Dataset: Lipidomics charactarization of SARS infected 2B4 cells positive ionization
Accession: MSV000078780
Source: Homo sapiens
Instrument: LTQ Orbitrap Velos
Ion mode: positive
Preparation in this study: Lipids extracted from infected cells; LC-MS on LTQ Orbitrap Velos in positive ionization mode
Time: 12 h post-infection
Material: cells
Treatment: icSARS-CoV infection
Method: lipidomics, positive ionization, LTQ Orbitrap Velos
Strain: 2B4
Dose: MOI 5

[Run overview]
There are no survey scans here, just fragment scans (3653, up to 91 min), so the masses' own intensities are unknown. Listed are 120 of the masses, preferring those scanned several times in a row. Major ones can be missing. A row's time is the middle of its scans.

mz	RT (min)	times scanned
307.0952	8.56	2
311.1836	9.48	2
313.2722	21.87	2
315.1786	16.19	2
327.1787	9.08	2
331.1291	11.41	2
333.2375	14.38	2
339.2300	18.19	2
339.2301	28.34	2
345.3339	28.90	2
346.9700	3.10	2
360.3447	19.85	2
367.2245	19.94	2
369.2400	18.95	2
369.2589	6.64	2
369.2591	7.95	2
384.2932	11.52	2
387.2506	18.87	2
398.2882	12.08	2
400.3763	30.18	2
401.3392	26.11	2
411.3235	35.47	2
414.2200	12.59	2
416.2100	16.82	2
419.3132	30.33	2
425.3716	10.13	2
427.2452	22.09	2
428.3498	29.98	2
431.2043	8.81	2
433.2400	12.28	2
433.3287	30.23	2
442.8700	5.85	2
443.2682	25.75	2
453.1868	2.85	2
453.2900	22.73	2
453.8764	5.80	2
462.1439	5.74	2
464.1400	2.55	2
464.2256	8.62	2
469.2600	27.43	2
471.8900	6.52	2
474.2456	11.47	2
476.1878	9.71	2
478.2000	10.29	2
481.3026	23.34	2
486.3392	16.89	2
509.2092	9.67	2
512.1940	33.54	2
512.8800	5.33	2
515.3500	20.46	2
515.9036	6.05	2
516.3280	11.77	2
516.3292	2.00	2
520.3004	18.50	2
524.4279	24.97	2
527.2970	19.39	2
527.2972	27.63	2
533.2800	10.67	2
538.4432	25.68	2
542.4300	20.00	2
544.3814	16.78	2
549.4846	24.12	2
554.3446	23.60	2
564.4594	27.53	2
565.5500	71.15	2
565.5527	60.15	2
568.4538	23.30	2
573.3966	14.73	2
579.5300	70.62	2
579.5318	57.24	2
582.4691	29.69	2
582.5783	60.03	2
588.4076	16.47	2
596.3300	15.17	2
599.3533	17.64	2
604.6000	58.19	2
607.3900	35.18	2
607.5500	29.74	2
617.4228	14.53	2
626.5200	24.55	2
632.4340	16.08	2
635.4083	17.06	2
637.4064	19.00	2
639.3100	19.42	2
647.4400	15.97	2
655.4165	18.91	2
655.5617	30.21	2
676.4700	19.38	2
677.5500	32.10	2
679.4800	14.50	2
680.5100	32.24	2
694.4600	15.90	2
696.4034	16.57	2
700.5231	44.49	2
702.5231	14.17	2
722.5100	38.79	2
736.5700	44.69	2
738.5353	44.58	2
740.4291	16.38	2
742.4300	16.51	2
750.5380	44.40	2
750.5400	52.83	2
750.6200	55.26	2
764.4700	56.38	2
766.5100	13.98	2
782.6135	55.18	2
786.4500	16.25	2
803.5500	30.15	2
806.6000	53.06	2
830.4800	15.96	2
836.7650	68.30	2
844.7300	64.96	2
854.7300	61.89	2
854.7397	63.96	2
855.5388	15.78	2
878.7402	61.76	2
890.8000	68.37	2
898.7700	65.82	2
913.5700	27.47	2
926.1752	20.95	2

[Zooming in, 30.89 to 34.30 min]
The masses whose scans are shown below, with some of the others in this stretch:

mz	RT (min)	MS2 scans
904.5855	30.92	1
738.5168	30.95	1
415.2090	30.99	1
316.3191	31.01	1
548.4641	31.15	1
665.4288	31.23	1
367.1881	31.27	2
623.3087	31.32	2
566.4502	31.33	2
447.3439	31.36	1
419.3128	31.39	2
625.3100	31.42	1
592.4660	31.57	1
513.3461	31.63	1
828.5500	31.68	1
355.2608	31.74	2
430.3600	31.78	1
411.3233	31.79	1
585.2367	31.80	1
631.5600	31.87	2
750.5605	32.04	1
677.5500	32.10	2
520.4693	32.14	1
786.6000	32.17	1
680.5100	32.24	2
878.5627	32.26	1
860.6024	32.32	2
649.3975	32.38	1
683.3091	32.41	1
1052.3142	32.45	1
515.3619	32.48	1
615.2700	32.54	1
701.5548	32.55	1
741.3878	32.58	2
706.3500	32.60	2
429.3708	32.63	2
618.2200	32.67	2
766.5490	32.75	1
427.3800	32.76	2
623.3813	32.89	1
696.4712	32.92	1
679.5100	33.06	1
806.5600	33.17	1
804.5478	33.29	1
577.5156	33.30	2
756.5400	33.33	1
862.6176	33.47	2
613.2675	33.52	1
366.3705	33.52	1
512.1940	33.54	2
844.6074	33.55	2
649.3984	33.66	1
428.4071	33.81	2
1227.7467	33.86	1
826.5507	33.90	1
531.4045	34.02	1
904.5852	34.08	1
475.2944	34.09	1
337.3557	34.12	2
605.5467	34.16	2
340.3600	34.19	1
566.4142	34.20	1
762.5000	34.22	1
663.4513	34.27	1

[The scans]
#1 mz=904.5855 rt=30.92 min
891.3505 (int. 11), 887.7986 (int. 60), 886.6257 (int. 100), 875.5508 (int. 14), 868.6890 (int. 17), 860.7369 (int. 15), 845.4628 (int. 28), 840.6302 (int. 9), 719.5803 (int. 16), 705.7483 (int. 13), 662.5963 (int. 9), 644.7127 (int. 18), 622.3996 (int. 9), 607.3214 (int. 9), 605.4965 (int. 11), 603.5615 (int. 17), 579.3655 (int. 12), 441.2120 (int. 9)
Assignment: Tentative composition C47H87NO13P+. Much of the strong signal is not assigned to this ion.

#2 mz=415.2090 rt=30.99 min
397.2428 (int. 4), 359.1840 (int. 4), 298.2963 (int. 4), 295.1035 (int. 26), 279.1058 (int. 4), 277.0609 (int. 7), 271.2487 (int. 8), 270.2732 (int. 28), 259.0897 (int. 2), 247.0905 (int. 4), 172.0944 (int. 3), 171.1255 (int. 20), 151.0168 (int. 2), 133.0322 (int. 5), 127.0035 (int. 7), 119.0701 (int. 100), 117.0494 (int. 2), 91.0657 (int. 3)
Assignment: Tentative composition C24H31O6+. This scan alone may not settle the call.
Structure candidates for C24H30O6 [M+H]+, most likely first:
- Dimethyldibenzylidene sorbitol, Cc1ccc(C2OC3COC(c4ccc(C)c(C)c4)OC3C(C(O)CO)O2)cc1C: 0.11
- CCc1ccc(C2OC3COC(c4ccc(CC)cc4)OC3C(C(O)CO)O2)cc1: 0.06
- none of these: 0.83
Peak assignments:
- m/z 119.0701 C5H11O3+
- m/z 359.1840 C21H27O5+ (loss of C3H4O)

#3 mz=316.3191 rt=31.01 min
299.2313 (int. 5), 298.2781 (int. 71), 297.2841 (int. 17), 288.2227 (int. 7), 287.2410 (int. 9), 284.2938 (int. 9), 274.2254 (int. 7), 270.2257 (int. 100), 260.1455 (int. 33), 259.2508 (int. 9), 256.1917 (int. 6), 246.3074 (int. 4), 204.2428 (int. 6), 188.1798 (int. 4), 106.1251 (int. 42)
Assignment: Tentative composition C19H42NO2+.

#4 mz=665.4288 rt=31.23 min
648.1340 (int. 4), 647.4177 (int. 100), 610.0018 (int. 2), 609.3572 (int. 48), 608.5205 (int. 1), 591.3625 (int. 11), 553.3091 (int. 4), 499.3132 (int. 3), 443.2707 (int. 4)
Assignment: Losses from the precursor: H2O to 647.4177. Tentative formulas, best first: C43H57N2O4+, score 0.27.

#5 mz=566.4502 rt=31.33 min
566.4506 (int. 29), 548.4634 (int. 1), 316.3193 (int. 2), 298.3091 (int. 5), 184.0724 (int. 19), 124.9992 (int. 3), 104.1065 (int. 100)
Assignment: Ion formula C30H65NO6P+; adduct and structure open. Likely class: Glycerophospholipids.
Peak assignments:
- m/z 104.1065 C5H14NO+
- m/z 184.0724 C5H15NO4P+
- m/z 298.3091 C19H40NO+
- m/z 566.4506 C30H65NO6P+ precursor

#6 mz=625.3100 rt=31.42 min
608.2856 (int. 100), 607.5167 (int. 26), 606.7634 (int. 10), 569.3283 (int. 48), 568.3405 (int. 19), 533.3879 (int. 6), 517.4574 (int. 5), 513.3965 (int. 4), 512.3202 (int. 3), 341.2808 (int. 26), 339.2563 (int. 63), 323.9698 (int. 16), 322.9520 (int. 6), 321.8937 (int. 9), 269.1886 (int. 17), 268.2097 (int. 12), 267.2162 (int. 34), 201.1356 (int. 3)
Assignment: Losses from the precursor: NH3 to 608.2856. Tentative formulas, best first: C29H52N2NaO7P2+, score 0.10.

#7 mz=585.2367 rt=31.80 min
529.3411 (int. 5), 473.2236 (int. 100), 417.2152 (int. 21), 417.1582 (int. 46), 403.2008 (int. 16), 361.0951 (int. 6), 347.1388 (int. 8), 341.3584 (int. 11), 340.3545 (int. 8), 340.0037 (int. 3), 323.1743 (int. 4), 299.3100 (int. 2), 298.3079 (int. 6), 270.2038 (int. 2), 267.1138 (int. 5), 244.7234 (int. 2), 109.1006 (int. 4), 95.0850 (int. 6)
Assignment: By mass alone: 95.0850 C7H11+. Tentative formulas, best first: C26H41N4O7S2+, score 0.12.

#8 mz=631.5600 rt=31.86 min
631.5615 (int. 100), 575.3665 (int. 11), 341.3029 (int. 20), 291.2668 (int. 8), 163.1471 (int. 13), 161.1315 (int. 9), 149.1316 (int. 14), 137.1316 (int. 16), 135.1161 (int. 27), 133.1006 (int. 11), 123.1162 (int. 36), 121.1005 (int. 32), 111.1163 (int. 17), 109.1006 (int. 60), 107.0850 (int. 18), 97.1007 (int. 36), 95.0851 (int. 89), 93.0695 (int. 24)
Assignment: Tentative composition C41H75O4+.
Peak assignments:
- m/z 93.0695 C7H9+
- m/z 95.0851 C7H11+
- m/z 97.1007 C7H13+
- m/z 107.0850 C8H11+
- m/z 109.1006 C8H13+
- m/z 111.1163 C8H15+
- m/z 121.1005 C9H13+
- m/z 123.1162 C9H15+
- m/z 133.1006 C10H13+
- m/z 135.1161 C10H15+
- m/z 137.1316 C10H17+
- m/z 149.1316 C11H17+
- m/z 161.1315 C12H17+
- m/z 163.1471 C12H19+
- m/z 291.2668 C20H35O+
- m/z 341.3029 C21H41O3+
- m/z 631.5615 C41H75O4+ precursor

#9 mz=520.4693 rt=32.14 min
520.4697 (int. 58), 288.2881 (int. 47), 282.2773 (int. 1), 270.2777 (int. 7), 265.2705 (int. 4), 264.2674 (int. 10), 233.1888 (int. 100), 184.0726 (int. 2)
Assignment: Formula only (level 4): C33H61NO3, [M+H]+.
Peak assignments:
- m/z 233.1888 C16H25O+
- m/z 264.2674 C18H34N+
- m/z 270.2777 C17H36NO+
- m/z 288.2881 C17H38NO2+
- m/z 520.4697 C33H62NO3+ precursor

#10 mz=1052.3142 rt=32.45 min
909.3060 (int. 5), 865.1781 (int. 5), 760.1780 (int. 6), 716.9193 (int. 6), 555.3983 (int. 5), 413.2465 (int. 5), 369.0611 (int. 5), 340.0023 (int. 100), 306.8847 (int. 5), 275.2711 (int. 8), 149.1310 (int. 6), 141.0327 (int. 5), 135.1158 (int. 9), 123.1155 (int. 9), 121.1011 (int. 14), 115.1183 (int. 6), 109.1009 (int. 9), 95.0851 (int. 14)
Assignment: By mass alone: 135.1158 C10H15+, 123.1155 C9H15+, 121.1011 C9H13+, 109.1009 C8H13+, 95.0851 C7H11+.

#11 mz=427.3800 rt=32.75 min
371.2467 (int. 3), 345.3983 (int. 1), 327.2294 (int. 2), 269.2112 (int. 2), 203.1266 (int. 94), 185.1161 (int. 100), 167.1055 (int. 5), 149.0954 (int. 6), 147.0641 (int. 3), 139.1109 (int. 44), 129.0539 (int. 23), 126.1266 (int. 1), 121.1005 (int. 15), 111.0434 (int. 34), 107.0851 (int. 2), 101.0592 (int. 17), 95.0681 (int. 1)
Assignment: By mass alone: 149.0954 C10H13O+, 139.1109 C9H15O+, 129.0539 C6H9O3+, 121.1005 C9H13+, 111.0434 C6H7O2+, 101.0592 C5H9O2+.

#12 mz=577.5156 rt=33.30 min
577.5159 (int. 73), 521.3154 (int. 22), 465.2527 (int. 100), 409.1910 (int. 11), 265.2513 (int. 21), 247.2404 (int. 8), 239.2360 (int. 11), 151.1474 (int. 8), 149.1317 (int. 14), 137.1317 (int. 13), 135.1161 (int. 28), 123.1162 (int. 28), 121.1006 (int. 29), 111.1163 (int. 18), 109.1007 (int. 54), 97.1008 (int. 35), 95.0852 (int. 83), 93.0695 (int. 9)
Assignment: Ion formula C37H69O4+; adduct and structure open. Likely class: Glycerolipids.
Peak assignments:
- m/z 93.0695 C7H9+
- m/z 95.0852 C7H11+
- m/z 97.1008 C7H13+
- m/z 109.1007 C8H13+
- m/z 111.1163 C8H15+
- m/z 121.1006 C9H13+
- m/z 123.1162 C9H15+
- m/z 135.1161 C10H15+
- m/z 137.1317 C10H17+
- m/z 149.1317 C11H17+
- m/z 151.1474 C11H19+
- m/z 239.2360 C16H31O+
- m/z 247.2404 C18H31+
- m/z 265.2513 C18H33O+
- m/z 577.5159 C37H69O4+ precursor

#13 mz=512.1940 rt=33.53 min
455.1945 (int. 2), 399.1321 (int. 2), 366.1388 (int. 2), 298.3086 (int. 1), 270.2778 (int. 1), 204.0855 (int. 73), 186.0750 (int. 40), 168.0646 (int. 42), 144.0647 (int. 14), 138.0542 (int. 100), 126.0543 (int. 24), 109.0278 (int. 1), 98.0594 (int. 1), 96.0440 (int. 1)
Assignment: [M+H-H2O]+ of C20H35NO15; a weak lead is globo-H, CC(=O)NC1C(O)OC(CO)C(O)C1OC1OC(CO)C(O)C(O)C1OC1OC(C)C(O)C(O)C1O or something close to it. Likely class: Organooxygen compounds.
Structure candidates for C20H35NO15 [M+H-H2O]+, most likely first:
- globo-H, CC(=O)NC1C(O)OC(CO)C(O)C1OC1OC(CO)C(O)C(O)C1OC1OC(C)C(O)C(O)C1O: 0.27
- Glycan Le-X Trisaccharide, CC(=O)NC1C(O)OC(CO)C(OC2OC(CO)C(O)C(O)C2O)C1OC1OC(C)C(O)C(O)C1O: 0.08
- Glycan Le-A Trisaccharide, CC(=O)NC1C(O)OC(CO)C(OC2OC(C)C(O)C(O)C2O)C1OC1OC(CO)C(O)C(O)C1O: 0.06
- none of these: 0.59
Peak assignments:
- m/z 126.0543 C6H8NO2+
- m/z 138.0542 C7H8NO2+
- m/z 144.0647 C6H10NO3+
- m/z 168.0646 C8H10NO3+
- m/z 186.0750 C8H12NO4+
- m/z 204.0855 C8H14NO5+

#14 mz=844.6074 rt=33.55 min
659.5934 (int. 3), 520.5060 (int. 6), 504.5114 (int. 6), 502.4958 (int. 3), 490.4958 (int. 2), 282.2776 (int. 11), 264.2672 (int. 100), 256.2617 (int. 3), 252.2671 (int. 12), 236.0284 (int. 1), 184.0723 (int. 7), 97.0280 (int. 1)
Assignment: Likely formula C46H87NO13 ([M+H-H2O]+, ion C46H86NO12+). Likely class: Sphingolipids.
Peak assignments:
- m/z 252.2671 C17H34N+
- m/z 264.2672 C18H34N+
- m/z 282.2776 C18H36NO+
- m/z 504.5114 C34H66NO+
- m/z 520.5060 C34H66NO2+

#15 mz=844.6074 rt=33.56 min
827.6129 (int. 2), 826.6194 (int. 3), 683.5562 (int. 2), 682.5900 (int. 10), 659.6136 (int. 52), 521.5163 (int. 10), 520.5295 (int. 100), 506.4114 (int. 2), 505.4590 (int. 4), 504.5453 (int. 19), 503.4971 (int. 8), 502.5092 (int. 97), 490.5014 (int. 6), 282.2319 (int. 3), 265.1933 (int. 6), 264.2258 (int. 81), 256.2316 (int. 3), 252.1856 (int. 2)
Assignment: Ion formula C46H86NO12+; adduct and structure open. This scan alone may not settle the call.

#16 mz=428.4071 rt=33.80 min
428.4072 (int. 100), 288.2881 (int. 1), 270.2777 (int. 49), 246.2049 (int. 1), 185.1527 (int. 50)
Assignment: Ion formula C26H54NO3+; adduct and structure open.
Peak assignments:
- m/z 185.1527 C11H21O2+
- m/z 270.2777 C17H36NO+
- m/z 428.4072 C26H54NO3+ precursor

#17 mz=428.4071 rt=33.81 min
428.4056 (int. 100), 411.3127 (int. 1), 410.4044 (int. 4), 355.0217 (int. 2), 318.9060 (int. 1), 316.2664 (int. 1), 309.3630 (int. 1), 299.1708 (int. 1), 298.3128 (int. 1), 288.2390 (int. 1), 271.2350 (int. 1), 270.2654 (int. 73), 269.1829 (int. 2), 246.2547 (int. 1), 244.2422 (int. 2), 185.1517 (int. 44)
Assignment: Ion formula C26H54NO3+; adduct and structure open. This scan alone may not settle the call.

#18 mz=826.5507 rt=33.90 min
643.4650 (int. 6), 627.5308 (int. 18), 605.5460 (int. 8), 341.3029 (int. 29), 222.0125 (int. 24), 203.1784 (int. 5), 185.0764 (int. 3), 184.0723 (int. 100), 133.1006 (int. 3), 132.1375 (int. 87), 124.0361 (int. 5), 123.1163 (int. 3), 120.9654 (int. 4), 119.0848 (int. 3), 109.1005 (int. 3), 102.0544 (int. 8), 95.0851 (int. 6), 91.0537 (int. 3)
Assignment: By mass alone: 132.1375 C7H18NO+, 102.0544 C4H8NO2+, 95.0851 C7H11+.

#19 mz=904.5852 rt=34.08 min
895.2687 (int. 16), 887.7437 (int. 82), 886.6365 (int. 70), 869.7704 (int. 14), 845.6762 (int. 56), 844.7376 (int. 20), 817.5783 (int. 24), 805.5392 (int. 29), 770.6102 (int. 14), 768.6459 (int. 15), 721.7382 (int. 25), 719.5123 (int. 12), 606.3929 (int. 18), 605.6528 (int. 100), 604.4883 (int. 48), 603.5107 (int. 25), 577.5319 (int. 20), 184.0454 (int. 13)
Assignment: Tentative composition C47H87NO13P+.

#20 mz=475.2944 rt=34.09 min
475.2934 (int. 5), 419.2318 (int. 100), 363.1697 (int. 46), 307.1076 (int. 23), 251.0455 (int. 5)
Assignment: Likely formula C28H43O4P ([M+H]+, ion C28H44O4P+).
Structure candidates for C28H43O4P [M+H]+, most likely first:
- bis(2,4-ditert-butylphenyl) hydrogen phosphate, CC(C)(C)c1ccc(OP(=O)(O)Oc2ccc(C(C)(C)C)cc2C(C)(C)C)c(C(C)(C)C)c1: 0.25
- bis(3,5-ditert-butyl-4-hydroxyphenyl)phosphinic acid, CC(C)(C)c1cc(P(=O)(O)c2cc(C(C)(C)C)c(O)c(C(C)(C)C)c2)cc(C(C)(C)C)c1O: 0.05
- CC(C)(C)c1cc(-c2cc(C(C)(C)C)cc(C(C)(C)C)c2OP(O)O)c(O)c(C(C)(C)C)c1: 0.04
- bis(3,5-ditert-butylphenyl) hydrogen phosphate, CC(C)(C)c1cc(OP(=O)(O)Oc2cc(C(C)(C)C)cc(C(C)(C)C)c2)cc(C(C)(C)C)c1: 0.03
- CC(C)(C)c1cc(OPOc2cc(C(C)(C)C)c(O)c(C(C)(C)C)c2)cc(C(C)(C)C)c1O (in silico): 0.03
- none of these: 0.60
Peak assignments:
- m/z 251.0455 C12H12O4P+
- m/z 307.1076 C16H20O4P+
- m/z 363.1697 C20H28O4P+
- m/z 419.2318 C24H36O4P+ (loss of C4H8)
- m/z 475.2934 C28H44O4P+ precursor

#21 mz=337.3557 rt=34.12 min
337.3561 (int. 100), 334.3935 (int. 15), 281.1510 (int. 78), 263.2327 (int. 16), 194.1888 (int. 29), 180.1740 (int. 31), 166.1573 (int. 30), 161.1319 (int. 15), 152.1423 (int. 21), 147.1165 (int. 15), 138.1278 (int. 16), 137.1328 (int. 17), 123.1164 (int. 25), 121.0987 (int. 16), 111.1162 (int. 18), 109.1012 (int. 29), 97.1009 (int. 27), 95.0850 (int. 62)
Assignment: Likely formula C22H44N2 ([M+H]+, ion C22H45N2+).
Structure candidates for C22H44N2 [M+H]+, most likely first:
- Atiprimod, CCCC1(CCC)CCC2(CCN(CCCN(CC)CC)C2)CC1: 0.39
- none of these: 0.61
Peak assignments:
- m/z 95.0850 C7H11+
- m/z 97.1009 C7H13+
- m/z 109.1012 C8H13+
- m/z 111.1162 C8H15+
- m/z 123.1164 C9H15+
- m/z 138.1278 C9H16N+
- m/z 147.1165 C11H15+
- m/z 152.1423 C10H18N+
- m/z 161.1319 C12H17+
- m/z 166.1573 C11H20N+
- m/z 180.1740 C12H22N+
- m/z 194.1888 C13H24N+
- m/z 337.3561 C22H45N2+ precursor

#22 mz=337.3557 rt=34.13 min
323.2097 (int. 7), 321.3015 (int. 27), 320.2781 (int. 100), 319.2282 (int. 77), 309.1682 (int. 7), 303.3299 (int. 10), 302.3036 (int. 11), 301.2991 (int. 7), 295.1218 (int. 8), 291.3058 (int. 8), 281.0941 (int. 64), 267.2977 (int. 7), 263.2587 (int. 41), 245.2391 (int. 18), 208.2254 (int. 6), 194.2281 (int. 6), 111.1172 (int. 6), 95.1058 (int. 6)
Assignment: Tentative composition C22H45N2+. Much of the strong signal is not assigned to this ion.

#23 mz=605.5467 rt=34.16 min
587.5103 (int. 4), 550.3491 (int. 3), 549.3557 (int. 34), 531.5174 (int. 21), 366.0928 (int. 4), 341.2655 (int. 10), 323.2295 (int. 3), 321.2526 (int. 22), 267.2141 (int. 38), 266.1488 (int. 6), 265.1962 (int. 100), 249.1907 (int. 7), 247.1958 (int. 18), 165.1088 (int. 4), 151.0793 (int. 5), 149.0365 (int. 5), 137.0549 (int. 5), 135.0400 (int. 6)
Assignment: Ion formula C39H73O4+; adduct and structure open. This scan alone may not settle the call.

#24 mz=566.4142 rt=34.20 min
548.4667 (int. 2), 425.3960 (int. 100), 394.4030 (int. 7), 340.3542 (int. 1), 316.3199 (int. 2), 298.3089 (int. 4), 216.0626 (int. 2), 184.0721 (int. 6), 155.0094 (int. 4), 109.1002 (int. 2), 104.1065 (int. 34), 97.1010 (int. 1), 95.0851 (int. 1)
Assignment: Ion formula C29H61NO7P+; adduct and structure open. Likely class: Glycerophospholipids.
Peak assignments:
- m/z 104.1065 C5H14NO+
- m/z 155.0094 C3H8O5P+
- m/z 184.0721 C5H15NO4P+
- m/z 394.4030 C26H52NO+
- m/z 425.3960 C27H53O3+

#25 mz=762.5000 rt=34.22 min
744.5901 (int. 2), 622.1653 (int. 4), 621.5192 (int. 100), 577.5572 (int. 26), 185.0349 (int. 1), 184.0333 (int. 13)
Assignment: Tentative composition C41H74NNaO8P+.

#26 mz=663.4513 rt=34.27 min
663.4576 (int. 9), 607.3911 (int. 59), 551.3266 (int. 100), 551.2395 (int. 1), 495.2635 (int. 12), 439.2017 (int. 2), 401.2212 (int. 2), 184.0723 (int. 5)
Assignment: [M+H]+ of C42H63O4P; probably Tris(2,4-di-tert-butylphenyl)phosphate, CC(C)(C)c1ccc(OP(=O)(Oc2ccc(C(C)(C)C)cc2C(C)(C)C)Oc2ccc(C(C)(C)C)cc2C(C)(C)C)c(C(C)(C)C)c1 or a near isomer. Likely class: Organic phosphoric acids and derivatives.
Structure candidates for C42H63O4P [M+H]+, most likely first:
- Tris(2,4-di-tert-butylphenyl)phosphate, CC(C)(C)c1ccc(OP(=O)(Oc2ccc(C(C)(C)C)cc2C(C)(C)C)Oc2ccc(C(C)(C)C)cc2C(C)(C)C)c(C(C)(C)C)c1: 0.38
- none of these: 0.62
Peak assignments:
- m/z 495.2635 C30H40O4P+
- m/z 551.3266 C34H48O4P+
- m/z 663.4576 C42H64O4P+ precursor

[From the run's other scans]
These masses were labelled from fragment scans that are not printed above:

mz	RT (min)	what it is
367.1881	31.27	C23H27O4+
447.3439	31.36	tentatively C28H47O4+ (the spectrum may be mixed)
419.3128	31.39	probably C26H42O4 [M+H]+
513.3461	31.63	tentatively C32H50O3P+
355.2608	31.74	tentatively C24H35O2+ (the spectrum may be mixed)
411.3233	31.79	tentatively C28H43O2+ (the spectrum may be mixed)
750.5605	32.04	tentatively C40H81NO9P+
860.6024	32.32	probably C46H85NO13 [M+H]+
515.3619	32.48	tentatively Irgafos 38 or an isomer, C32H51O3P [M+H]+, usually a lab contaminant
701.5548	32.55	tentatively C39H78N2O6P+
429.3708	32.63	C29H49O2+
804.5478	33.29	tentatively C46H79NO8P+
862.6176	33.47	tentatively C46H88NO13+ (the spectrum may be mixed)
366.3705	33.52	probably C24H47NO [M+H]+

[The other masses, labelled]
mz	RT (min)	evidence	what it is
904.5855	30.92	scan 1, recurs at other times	tentatively C47H87NO13P+ (the spectrum may be mixed) (perhaps background, or a peak's tail)
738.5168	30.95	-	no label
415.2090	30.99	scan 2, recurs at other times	tentatively C24H31O6+ (perhaps background, or a peak's tail)
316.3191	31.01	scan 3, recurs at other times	tentatively C19H42NO2+ (perhaps background, or a peak's tail)
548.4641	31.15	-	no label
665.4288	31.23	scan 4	no label
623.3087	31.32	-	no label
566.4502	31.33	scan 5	C30H65NO6P+
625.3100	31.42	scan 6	no label
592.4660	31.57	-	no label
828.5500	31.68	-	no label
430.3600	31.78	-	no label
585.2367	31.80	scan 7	no label
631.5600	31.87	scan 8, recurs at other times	tentatively C41H75O4+ (perhaps background, or a peak's tail)
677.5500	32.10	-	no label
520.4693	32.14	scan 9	probably C33H61NO3 [M+H]+
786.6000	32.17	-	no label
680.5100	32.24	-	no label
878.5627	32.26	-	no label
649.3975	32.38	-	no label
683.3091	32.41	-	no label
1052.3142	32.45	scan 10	no label
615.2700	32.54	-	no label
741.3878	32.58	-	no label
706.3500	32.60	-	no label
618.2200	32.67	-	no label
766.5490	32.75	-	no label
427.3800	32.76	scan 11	no label
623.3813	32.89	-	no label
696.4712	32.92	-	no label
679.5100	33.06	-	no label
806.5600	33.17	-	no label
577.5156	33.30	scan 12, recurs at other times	C37H69O4+ (perhaps background, or a peak's tail)
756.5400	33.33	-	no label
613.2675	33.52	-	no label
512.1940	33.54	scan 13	tentatively globo-H or an isomer, C20H35NO15 [M+H-H2O]+
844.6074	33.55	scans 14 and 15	probably C46H87NO13 [M+H-H2O]+
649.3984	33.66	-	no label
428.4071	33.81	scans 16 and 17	C26H54NO3+
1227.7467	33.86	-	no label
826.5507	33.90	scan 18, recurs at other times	no label (perhaps background, or a peak's tail)
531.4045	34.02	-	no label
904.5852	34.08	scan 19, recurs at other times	tentatively C47H87NO13P+ (perhaps background, or a peak's tail)
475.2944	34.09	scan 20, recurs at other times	probably C28H43O4P [M+H]+ (perhaps background, or a peak's tail)
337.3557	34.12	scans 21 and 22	probably C22H44N2 [M+H]+
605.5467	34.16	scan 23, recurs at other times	probably C39H73O4+ (perhaps background, or a peak's tail)
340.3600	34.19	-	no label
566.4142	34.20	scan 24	C29H61NO7P+
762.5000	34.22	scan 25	tentatively C41H74NNaO8P+
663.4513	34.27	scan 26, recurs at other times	likely Tris(2,4-di-tert-butylphenyl)phosphate or an isomer, C42H63O4P [M+H]+, usually a lab contaminant (perhaps background, or a peak's tail)